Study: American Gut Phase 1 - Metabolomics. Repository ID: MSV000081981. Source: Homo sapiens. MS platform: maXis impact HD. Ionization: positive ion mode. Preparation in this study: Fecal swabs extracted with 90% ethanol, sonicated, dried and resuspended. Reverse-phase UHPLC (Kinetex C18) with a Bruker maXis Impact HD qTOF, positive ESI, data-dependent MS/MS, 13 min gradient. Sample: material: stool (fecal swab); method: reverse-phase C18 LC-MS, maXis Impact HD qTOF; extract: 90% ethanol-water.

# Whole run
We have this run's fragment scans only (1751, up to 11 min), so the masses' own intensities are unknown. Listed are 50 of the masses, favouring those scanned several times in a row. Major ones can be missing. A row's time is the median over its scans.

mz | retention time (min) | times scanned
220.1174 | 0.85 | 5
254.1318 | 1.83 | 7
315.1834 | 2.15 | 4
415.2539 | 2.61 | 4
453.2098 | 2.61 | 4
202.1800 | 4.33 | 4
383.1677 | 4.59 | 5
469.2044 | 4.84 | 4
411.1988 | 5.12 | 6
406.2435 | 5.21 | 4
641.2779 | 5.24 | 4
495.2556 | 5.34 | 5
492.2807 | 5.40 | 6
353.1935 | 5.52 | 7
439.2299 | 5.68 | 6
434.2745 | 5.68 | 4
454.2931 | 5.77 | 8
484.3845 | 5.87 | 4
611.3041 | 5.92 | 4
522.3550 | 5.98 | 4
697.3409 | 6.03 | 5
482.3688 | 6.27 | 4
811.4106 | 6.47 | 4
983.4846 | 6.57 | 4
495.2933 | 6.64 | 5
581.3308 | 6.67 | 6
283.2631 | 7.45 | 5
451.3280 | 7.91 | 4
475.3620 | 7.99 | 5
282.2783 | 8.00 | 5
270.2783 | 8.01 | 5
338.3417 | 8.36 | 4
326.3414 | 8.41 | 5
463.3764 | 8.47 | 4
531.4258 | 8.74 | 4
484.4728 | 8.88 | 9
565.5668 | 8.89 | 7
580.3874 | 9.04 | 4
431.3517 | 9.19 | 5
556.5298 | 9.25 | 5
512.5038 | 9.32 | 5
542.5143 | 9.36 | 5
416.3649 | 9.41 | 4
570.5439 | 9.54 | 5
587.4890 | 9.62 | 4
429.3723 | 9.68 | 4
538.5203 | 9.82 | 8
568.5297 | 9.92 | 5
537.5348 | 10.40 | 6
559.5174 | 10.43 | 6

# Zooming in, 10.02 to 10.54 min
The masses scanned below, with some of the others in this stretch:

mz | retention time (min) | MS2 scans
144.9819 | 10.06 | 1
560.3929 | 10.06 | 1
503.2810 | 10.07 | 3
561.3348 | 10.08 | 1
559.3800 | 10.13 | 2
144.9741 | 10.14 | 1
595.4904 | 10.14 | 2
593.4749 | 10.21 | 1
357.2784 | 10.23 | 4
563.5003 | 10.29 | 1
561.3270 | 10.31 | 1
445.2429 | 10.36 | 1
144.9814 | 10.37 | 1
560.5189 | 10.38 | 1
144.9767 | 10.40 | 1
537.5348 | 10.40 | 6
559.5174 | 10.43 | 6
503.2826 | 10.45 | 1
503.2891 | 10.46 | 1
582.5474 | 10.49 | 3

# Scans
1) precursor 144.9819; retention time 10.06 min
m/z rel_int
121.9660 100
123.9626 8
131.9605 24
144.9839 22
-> Reads as inorganic or metal-containing ion. Estimated probability 0.80.

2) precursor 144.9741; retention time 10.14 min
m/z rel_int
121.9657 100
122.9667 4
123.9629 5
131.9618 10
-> Reads as inorganic or metal-containing ion. Estimated probability 0.80.

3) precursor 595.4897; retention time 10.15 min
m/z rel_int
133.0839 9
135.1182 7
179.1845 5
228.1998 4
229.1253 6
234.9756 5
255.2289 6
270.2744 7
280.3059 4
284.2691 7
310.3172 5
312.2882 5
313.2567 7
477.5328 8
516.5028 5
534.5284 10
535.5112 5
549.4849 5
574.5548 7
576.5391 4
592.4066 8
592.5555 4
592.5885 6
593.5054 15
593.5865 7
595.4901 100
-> Tentative composition C36H67O6+. This scan alone may not settle the call.

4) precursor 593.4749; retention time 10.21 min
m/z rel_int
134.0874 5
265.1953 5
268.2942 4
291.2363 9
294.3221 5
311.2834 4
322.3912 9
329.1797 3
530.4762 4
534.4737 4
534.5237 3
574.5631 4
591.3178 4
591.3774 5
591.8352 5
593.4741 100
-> Tentative composition C36H65O6+. This scan alone may not settle the call.

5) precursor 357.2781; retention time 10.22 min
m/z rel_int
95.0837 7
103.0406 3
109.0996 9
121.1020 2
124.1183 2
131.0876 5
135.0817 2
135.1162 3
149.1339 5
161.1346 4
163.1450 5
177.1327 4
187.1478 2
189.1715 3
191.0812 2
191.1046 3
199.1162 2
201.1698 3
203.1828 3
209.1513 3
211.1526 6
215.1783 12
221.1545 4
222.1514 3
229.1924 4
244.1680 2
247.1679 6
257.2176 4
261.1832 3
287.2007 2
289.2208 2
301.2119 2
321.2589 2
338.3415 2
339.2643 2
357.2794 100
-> The ion is C24H37O2+.

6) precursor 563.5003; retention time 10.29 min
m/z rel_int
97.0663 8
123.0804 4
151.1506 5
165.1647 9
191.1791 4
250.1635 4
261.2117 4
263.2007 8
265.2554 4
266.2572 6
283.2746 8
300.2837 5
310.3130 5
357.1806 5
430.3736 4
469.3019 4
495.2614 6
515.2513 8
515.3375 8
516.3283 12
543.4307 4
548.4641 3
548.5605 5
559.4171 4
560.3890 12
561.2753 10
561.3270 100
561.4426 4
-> The ion is C36H67O4+. This scan alone may not settle the call. Some main peaks are unassigned, so the spectrum may be mixed.

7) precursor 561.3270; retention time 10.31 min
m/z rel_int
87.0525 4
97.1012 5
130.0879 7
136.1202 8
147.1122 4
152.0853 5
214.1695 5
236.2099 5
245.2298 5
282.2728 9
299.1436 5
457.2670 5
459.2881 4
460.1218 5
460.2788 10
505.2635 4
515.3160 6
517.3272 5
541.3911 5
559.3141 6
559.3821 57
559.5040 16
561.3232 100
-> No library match. No formula scored well. By mass alone: 147.1122 C6H15N2O2+, 97.1012 C7H13+.

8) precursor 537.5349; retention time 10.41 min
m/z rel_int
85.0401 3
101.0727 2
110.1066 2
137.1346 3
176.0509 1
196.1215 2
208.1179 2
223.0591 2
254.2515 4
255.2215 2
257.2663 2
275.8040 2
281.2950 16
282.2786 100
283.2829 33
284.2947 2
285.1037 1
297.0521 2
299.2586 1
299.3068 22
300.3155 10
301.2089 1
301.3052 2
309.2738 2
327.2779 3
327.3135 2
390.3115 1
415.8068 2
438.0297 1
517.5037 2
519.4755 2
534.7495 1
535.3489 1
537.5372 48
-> [M+H]+ of C34H68N2O2; a weak lead is N-[2-(hexadecanoylamino)ethyl]hexadecanamide, CCCCCCCCCCCCCCCC(=O)NCCNC(=O)CCCCCCCCCCCCCCC or something close to it. Estimated probability 0.63. Likely class: Fatty Acyls. This scan alone may not settle the call.
Peak formulas, by exact mass: m/z 281.2950 C18H37N2+; m/z 282.2786 C18H36NO+; m/z 299.3068 C18H39N2O+; m/z 537.5372 precursor

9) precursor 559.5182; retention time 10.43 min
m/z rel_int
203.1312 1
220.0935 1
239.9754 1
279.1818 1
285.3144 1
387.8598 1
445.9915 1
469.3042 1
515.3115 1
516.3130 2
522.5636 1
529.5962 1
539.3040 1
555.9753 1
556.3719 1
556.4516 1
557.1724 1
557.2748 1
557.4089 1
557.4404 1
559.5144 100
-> Comes out with scan 8, and together they fit one molecule, C34H68N2O2, as [M+H]+ there and [M+Na]+ here. So this ion is probably C34H68N2NaO2+.

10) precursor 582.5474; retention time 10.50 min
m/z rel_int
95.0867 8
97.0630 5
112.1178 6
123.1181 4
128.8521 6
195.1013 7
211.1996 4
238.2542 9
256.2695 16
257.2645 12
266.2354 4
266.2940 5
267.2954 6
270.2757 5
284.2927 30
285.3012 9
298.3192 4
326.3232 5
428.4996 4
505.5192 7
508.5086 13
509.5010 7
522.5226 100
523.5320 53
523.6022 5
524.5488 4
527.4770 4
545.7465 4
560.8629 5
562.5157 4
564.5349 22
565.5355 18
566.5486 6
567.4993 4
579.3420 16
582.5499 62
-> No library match. Ranked ion formulas (unconfirmed): C36H72NO4+, score 0.90. If right, neutral C36H71NO4, [M+H]+. Assuming C36H72NO4+: peaks explained: 564.5349 C36H70NO3+, 522.5226 C34H68NO2+, 508.5086 C33H66NO2+, 284.2927 C18H38NO+, 195.1013 C11H15O3+. Neutral losses: H2O to 564.5349.

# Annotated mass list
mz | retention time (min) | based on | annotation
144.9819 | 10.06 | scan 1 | probably an inorganic or metal-containing ion
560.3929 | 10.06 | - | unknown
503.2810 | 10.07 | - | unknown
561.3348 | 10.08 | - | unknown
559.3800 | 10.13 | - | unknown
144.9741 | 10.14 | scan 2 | probably an inorganic or metal-containing ion
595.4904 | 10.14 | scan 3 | tentatively C36H67O6+
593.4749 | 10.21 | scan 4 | tentatively C36H65O6+
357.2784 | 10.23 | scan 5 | probably C24H37O2+
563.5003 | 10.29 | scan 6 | probably C36H67O4+ (the spectrum may be mixed)
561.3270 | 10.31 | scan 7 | unknown
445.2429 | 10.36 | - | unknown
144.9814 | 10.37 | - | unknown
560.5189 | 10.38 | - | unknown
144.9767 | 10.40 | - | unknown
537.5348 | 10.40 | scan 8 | tentatively N-[2-(hexadecanoylamino)ethyl]hexadecanamide or an isomer, C34H68N2O2 [M+H]+, usually a lab contaminant
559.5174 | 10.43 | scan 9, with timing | probably [M+Na]+ of the molecule that gives 537.5348 (tentatively N-[2-(hexadecanoylamino)ethyl]hexadecanamide or an isomer), usually a lab contaminant
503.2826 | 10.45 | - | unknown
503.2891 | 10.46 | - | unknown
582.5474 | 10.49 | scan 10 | unknown

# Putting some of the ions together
- At 10.40 min, 2 masses probably come from one molecule, tentatively N-[2-(hexadecanoylamino)ethyl]hexadecanamide or an isomer (C34H68N2O2), usually a lab contaminant: 537.5348 [M+H]+ and 559.5174 [M+Na]+.